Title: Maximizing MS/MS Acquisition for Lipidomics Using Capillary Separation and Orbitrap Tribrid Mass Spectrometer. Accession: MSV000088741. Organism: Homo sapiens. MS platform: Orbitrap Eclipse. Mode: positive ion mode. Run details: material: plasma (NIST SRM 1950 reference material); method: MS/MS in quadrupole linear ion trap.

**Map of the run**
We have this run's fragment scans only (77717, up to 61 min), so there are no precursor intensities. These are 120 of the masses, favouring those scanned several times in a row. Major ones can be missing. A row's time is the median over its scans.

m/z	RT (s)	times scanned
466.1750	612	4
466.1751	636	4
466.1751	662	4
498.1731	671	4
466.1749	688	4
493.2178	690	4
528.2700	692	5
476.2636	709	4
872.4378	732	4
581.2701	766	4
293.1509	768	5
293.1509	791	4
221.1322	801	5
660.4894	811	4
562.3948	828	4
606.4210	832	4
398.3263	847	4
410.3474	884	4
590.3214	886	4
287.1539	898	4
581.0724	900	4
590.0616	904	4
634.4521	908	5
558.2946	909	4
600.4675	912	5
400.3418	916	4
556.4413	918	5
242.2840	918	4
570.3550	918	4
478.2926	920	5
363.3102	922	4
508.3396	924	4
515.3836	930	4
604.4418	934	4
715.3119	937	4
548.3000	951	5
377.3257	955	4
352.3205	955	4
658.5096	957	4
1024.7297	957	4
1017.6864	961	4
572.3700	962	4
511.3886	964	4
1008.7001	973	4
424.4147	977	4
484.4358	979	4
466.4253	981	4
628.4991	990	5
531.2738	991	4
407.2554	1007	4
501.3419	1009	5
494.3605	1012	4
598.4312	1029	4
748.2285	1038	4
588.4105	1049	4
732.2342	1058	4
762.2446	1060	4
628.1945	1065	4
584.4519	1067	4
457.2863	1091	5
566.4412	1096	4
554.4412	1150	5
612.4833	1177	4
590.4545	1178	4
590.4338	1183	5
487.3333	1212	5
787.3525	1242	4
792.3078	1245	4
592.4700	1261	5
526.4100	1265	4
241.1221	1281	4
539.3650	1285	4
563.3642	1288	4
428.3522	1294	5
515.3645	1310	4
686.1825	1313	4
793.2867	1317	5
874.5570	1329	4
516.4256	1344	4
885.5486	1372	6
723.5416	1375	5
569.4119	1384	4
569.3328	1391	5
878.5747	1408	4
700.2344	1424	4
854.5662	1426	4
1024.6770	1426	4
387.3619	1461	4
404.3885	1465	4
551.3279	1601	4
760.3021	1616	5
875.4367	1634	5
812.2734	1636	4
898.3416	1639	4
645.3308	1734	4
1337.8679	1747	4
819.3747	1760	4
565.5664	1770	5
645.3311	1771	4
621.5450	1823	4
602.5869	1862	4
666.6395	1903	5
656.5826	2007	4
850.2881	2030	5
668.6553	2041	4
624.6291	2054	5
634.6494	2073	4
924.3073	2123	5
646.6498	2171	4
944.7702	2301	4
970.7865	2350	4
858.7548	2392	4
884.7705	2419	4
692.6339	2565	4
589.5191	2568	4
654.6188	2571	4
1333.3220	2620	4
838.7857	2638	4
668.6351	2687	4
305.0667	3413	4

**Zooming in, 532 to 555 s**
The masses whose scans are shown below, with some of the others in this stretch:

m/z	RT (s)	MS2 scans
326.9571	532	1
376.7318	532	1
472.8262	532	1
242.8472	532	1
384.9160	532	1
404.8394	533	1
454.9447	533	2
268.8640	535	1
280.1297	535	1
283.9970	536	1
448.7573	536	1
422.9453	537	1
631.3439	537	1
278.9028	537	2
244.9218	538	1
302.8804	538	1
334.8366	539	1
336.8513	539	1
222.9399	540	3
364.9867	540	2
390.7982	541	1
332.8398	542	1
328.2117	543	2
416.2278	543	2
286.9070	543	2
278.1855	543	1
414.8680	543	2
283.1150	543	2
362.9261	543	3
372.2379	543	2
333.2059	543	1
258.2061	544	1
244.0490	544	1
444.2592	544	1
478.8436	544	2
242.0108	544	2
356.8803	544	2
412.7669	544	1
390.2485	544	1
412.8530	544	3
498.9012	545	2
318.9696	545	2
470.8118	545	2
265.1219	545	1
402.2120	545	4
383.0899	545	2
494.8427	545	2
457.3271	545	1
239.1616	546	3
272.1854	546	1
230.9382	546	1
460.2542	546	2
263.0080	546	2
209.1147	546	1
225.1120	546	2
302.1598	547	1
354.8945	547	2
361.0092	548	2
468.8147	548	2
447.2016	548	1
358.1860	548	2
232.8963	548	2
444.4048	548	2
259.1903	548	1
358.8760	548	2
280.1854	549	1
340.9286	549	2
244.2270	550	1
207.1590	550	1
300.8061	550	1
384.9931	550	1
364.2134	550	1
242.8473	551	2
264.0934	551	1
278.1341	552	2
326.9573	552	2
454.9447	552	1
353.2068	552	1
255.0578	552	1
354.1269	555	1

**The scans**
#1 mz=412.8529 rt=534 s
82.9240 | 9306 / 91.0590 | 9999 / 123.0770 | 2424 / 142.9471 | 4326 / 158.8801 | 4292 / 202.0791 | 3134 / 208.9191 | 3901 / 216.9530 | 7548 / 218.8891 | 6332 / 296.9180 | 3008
Reads as inorganic or metal-containing ion. Estimated probability 0.65.

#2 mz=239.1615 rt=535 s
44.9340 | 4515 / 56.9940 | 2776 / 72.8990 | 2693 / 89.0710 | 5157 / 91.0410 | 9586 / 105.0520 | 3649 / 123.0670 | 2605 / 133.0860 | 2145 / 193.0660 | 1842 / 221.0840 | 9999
No formula scored well. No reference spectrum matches.

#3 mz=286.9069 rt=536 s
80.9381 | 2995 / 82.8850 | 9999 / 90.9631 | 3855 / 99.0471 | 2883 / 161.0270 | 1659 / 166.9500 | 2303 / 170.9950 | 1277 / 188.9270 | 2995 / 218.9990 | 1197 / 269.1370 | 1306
Reads as inorganic or metal-containing ion. This scan alone may not settle the call. Estimated probability 0.78.

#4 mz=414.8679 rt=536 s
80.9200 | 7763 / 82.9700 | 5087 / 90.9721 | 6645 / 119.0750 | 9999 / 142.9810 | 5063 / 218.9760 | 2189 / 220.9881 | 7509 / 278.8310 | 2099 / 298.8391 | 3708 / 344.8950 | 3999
Reads as inorganic or metal-containing ion. Estimated probability 0.65.

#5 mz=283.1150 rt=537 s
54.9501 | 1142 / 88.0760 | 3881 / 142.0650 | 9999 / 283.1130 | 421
No formula scored well. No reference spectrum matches.

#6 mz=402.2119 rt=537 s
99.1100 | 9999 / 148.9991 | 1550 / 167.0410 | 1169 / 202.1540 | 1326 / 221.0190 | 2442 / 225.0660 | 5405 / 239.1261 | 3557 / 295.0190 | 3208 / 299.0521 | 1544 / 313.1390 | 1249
Reads as siloxane background ion. This scan alone may not settle the call. Estimated probability 0.93.

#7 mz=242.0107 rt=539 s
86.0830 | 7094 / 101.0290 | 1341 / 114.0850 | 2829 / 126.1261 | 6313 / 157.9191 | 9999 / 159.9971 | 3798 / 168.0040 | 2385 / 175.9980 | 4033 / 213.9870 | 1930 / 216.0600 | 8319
No formula scored well. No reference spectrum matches.

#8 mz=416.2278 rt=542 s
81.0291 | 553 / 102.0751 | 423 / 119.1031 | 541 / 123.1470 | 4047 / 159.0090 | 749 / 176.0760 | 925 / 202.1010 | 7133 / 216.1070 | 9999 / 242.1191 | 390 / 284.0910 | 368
Composition C20H34NO8+; not identified further. This scan alone may not settle the call. Some main peaks are unassigned, so the spectrum may be mixed.

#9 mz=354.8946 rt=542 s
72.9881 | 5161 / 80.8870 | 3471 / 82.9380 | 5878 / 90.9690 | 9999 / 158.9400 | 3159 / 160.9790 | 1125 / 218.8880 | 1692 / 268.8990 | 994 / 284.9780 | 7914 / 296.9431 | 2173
Reads as inorganic or metal-containing ion. Estimated probability 0.65.

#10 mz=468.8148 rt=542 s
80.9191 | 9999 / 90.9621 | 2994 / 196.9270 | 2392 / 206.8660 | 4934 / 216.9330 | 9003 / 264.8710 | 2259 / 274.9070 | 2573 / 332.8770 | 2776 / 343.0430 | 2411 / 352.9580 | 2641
Reads as inorganic or metal-containing ion. Estimated probability 0.65.

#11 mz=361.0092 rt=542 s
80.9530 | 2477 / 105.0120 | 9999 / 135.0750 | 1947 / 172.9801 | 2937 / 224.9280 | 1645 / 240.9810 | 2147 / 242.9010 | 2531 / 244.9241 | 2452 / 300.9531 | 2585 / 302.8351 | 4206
Reads as inorganic or metal-containing ion. This scan alone may not settle the call. Estimated probability 0.78.

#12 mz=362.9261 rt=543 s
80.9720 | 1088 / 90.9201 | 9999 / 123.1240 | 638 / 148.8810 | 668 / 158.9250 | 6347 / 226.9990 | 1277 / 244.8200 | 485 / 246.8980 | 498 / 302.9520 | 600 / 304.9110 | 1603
Reads as salt cluster ion. This scan alone may not settle the call. Estimated probability 0.92.

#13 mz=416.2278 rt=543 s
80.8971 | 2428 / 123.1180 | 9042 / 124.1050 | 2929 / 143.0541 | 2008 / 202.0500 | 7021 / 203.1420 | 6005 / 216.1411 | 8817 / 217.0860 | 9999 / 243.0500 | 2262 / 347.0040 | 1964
Composition C20H34NO8+; not identified further. This scan alone may not settle the call.

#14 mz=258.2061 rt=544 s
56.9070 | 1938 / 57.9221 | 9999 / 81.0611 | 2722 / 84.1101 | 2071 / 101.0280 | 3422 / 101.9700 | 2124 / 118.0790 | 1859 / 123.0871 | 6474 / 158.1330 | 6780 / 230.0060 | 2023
No formula scored well. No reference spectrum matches.

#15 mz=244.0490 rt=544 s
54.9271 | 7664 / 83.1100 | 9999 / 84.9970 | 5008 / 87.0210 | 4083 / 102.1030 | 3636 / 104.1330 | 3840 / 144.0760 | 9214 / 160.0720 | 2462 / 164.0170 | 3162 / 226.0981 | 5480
No formula scored well. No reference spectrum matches.

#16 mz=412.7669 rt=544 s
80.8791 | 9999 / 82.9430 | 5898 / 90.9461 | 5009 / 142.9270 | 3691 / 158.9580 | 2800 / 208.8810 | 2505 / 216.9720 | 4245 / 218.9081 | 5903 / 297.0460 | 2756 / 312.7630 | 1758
Reads as inorganic or metal-containing ion. Estimated probability 0.65.

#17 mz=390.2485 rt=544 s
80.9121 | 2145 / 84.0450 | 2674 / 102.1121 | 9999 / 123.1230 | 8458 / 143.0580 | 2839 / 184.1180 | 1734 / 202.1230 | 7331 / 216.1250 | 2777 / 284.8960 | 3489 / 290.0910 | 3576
No formula scored well. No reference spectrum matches.

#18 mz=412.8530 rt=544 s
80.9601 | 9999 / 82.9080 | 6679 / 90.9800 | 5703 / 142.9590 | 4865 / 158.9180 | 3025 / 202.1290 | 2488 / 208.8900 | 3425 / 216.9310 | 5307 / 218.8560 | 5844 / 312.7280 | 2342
Reads as inorganic or metal-containing ion. Estimated probability 0.65.

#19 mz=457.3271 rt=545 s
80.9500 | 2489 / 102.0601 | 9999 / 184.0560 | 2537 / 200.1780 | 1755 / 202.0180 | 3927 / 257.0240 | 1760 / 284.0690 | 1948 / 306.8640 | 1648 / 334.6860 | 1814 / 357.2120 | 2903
No formula scored well. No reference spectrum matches.

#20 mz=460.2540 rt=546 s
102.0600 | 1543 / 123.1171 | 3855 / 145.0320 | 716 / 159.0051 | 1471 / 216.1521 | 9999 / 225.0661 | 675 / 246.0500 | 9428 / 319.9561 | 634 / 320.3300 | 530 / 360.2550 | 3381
Ion formula probably C22H38NO9+. This scan alone may not settle the call.

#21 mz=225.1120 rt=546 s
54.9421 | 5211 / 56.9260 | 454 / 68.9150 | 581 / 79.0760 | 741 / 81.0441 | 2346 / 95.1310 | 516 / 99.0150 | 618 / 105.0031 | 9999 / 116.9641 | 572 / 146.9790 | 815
Composition C12H17O4+; not identified further. This scan alone may not settle the call. Some main peaks are unassigned, so the spectrum may be mixed.

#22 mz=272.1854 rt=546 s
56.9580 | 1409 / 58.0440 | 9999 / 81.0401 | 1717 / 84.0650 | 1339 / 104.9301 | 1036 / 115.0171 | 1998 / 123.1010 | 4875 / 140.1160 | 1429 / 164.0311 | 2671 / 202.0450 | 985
Composition C14H26NO4+; not identified further. This scan alone may not settle the call. Some main peaks are unassigned, so the spectrum may be mixed.

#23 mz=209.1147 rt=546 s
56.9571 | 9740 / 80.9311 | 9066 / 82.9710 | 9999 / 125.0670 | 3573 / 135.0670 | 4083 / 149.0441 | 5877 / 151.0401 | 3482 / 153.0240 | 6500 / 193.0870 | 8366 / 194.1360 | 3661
No formula scored well. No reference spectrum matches.

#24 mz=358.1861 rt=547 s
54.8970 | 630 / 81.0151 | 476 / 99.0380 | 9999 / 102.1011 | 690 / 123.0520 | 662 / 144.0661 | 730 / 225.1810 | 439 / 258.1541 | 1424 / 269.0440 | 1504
Composition C17H28NO7+; not identified further. This scan alone may not settle the call. Some main peaks are unassigned, so the spectrum may be mixed.

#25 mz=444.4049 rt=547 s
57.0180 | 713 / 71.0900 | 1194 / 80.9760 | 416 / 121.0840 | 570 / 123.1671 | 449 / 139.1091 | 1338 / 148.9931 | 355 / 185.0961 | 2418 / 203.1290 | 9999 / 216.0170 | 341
Ion formula probably C26H54NO4+.

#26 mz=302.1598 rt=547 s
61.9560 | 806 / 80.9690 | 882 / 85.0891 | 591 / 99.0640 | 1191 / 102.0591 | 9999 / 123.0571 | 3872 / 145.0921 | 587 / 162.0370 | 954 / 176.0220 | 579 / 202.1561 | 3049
Composition C14H24NO6+; not identified further. This scan alone may not settle the call. Some main peaks are unassigned, so the spectrum may be mixed.

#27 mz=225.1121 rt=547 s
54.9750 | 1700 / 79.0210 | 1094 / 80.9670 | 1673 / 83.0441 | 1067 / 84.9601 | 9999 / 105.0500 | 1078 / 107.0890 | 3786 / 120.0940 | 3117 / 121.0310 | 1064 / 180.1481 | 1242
Composition C12H17O4+; not identified further. This scan alone may not settle the call. Some main peaks are unassigned, so the spectrum may be mixed.

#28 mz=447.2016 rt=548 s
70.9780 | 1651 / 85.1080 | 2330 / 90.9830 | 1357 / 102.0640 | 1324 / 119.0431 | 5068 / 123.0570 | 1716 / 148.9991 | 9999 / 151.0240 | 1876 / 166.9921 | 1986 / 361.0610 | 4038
Ion formula probably C24H31O8+. This scan alone may not settle the call. Some main peaks are unassigned, so the spectrum may be mixed.

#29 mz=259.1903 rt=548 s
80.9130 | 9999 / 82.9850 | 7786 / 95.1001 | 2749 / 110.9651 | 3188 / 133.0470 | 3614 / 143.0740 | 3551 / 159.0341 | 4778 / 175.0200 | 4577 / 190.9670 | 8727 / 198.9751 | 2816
No formula scored well. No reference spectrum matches.

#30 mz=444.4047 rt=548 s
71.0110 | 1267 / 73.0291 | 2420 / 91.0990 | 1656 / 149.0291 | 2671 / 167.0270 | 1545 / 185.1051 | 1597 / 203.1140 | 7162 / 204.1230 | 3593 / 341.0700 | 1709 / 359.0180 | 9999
Ion formula probably C26H54NO4+. This scan alone may not settle the call. Some main peaks are unassigned, so the spectrum may be mixed.

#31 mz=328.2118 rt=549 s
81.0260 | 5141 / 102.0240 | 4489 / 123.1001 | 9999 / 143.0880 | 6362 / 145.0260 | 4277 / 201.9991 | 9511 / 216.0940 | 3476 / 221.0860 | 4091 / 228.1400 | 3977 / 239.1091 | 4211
Ion formula probably C17H30NO5+. This scan alone may not settle the call. Some main peaks are unassigned, so the spectrum may be mixed.

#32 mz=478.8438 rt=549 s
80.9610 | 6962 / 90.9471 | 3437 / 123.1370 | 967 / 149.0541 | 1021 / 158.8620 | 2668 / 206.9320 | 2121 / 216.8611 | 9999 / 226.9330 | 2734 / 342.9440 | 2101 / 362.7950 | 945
Reads as inorganic or metal-containing ion. Estimated probability 0.65.

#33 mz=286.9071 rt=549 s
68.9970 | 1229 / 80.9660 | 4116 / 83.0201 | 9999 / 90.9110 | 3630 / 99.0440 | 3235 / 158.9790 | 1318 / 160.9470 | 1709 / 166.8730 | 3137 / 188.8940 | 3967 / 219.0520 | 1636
Reads as inorganic or metal-containing ion. This scan alone may not settle the call. Estimated probability 0.78.

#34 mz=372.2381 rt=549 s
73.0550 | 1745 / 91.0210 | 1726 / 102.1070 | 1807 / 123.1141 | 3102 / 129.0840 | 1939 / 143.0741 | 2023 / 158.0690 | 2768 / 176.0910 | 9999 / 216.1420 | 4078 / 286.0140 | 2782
Ion formula probably C19H34NO6+.

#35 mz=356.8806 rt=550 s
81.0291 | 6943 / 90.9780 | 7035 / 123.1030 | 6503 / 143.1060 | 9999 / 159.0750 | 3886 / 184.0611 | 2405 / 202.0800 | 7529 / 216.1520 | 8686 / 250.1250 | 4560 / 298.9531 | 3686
No formula scored well. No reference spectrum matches.

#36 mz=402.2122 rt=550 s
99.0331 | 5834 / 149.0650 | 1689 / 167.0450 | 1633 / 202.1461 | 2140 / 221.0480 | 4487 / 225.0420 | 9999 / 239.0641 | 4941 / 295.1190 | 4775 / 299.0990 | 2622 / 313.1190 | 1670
Reads as siloxane background ion. This scan alone may not settle the call. Estimated probability 0.93.

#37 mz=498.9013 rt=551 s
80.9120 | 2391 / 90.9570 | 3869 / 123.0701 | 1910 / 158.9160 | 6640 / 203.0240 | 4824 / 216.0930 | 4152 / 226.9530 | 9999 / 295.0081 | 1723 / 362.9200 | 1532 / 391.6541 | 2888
Reads as salt cluster ion. This scan alone may not settle the call. Estimated probability 0.94.

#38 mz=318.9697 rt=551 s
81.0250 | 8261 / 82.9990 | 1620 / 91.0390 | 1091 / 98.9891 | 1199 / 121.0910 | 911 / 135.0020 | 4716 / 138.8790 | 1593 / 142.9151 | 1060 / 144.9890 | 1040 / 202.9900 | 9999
Reads as inorganic or metal-containing ion. This scan alone may not settle the call. Estimated probability 0.78.

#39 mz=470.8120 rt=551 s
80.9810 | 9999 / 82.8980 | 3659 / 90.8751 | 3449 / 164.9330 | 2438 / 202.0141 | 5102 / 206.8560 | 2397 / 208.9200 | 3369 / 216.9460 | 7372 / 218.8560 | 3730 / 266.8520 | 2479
Reads as inorganic or metal-containing ion. Estimated probability 0.65.

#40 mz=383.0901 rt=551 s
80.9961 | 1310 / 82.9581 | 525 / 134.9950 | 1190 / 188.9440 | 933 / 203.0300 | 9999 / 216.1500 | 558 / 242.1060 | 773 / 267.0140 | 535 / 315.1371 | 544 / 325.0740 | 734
Formula candidates: C16H19N2O7S+, score 0.08. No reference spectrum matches.

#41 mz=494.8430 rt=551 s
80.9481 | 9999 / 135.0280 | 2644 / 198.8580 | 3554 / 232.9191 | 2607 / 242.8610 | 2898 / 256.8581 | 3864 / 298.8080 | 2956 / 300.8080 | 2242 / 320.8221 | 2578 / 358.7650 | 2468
Reads as inorganic or metal-containing ion. Estimated probability 0.65.

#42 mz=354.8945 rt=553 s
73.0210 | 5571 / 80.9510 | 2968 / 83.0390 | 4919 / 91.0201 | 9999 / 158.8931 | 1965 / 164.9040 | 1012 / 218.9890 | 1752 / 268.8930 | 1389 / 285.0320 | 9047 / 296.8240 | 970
Reads as inorganic or metal-containing ion. This scan alone may not settle the call. Estimated probability 0.77.

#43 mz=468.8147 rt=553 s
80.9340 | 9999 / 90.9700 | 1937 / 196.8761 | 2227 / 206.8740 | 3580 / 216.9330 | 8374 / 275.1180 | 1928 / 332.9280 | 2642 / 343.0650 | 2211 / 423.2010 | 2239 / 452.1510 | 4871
Reads as inorganic or metal-containing ion. This scan alone may not settle the call. Estimated probability 0.76.

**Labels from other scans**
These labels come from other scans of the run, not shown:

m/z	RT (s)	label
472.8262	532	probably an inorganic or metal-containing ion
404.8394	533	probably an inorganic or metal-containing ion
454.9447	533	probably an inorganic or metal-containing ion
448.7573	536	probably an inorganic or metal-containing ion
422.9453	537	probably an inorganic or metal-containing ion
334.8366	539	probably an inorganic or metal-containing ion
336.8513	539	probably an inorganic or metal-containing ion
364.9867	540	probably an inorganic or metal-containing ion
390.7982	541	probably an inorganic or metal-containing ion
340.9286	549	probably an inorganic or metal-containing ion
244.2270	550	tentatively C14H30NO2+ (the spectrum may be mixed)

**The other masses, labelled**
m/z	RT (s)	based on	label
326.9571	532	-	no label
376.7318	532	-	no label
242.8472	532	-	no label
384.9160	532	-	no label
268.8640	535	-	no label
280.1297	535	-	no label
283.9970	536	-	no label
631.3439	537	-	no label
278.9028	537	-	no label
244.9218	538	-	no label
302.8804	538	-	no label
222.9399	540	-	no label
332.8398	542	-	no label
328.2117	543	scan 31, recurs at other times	tentatively C17H30NO5+ (the spectrum may be mixed) (perhaps background, or a peak's tail)
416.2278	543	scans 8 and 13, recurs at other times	probably C20H34NO8+ (the spectrum may be mixed) (perhaps background, or a peak's tail)
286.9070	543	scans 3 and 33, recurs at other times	probably an inorganic or metal-containing ion (perhaps background, or a peak's tail)
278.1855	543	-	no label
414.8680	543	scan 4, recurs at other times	probably an inorganic or metal-containing ion (perhaps background, or a peak's tail)
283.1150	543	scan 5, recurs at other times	no label (perhaps background, or a peak's tail)
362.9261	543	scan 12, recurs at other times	probably a salt cluster ion (perhaps background, or a peak's tail)
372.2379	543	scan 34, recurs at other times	tentatively C19H34NO6+ (perhaps background, or a peak's tail)
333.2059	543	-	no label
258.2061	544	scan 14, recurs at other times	no label (perhaps background, or a peak's tail)
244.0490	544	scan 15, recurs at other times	no label (perhaps background, or a peak's tail)
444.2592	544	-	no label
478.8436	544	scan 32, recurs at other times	probably an inorganic or metal-containing ion (perhaps background, or a peak's tail)
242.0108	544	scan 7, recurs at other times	no label (perhaps background, or a peak's tail)
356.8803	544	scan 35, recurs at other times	no label (perhaps background, or a peak's tail)
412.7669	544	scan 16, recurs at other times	probably an inorganic or metal-containing ion (perhaps background, or a peak's tail)
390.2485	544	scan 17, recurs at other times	no label (perhaps background, or a peak's tail)
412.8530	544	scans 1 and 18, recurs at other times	probably an inorganic or metal-containing ion (perhaps background, or a peak's tail)
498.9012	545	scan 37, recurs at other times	probably a salt cluster ion (perhaps background, or a peak's tail)
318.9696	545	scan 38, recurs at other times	probably an inorganic or metal-containing ion (perhaps background, or a peak's tail)
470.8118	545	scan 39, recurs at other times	probably an inorganic or metal-containing ion (perhaps background, or a peak's tail)
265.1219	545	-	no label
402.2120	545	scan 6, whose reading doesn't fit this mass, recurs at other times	no label (perhaps background, or a peak's tail)
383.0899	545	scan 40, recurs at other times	no label (perhaps background, or a peak's tail)
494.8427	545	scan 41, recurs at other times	probably an inorganic or metal-containing ion (perhaps background, or a peak's tail)
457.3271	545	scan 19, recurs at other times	no label (perhaps background, or a peak's tail)
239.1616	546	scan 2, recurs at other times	no label (perhaps background, or a peak's tail)
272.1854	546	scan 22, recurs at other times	probably C14H26NO4+ (the spectrum may be mixed) (perhaps background, or a peak's tail)
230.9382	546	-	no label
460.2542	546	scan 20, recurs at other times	tentatively C22H38NO9+ (perhaps background, or a peak's tail)
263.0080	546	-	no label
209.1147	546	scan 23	no label
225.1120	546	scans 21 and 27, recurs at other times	probably C12H17O4+ (the spectrum may be mixed) (perhaps background, or a peak's tail)
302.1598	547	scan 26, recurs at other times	probably C14H24NO6+ (the spectrum may be mixed) (perhaps background, or a peak's tail)
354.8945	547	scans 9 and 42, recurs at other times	probably an inorganic or metal-containing ion (perhaps background, or a peak's tail)
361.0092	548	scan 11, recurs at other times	probably an inorganic or metal-containing ion (perhaps background, or a peak's tail)
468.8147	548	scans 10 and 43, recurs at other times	probably an inorganic or metal-containing ion (perhaps background, or a peak's tail)
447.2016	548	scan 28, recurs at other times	tentatively C24H31O8+ (the spectrum may be mixed) (perhaps background, or a peak's tail)
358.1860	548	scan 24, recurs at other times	probably C17H28NO7+ (the spectrum may be mixed) (perhaps background, or a peak's tail)
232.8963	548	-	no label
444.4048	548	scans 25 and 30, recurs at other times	tentatively C26H54NO4+ (perhaps background, or a peak's tail)
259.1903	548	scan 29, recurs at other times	no label (perhaps background, or a peak's tail)
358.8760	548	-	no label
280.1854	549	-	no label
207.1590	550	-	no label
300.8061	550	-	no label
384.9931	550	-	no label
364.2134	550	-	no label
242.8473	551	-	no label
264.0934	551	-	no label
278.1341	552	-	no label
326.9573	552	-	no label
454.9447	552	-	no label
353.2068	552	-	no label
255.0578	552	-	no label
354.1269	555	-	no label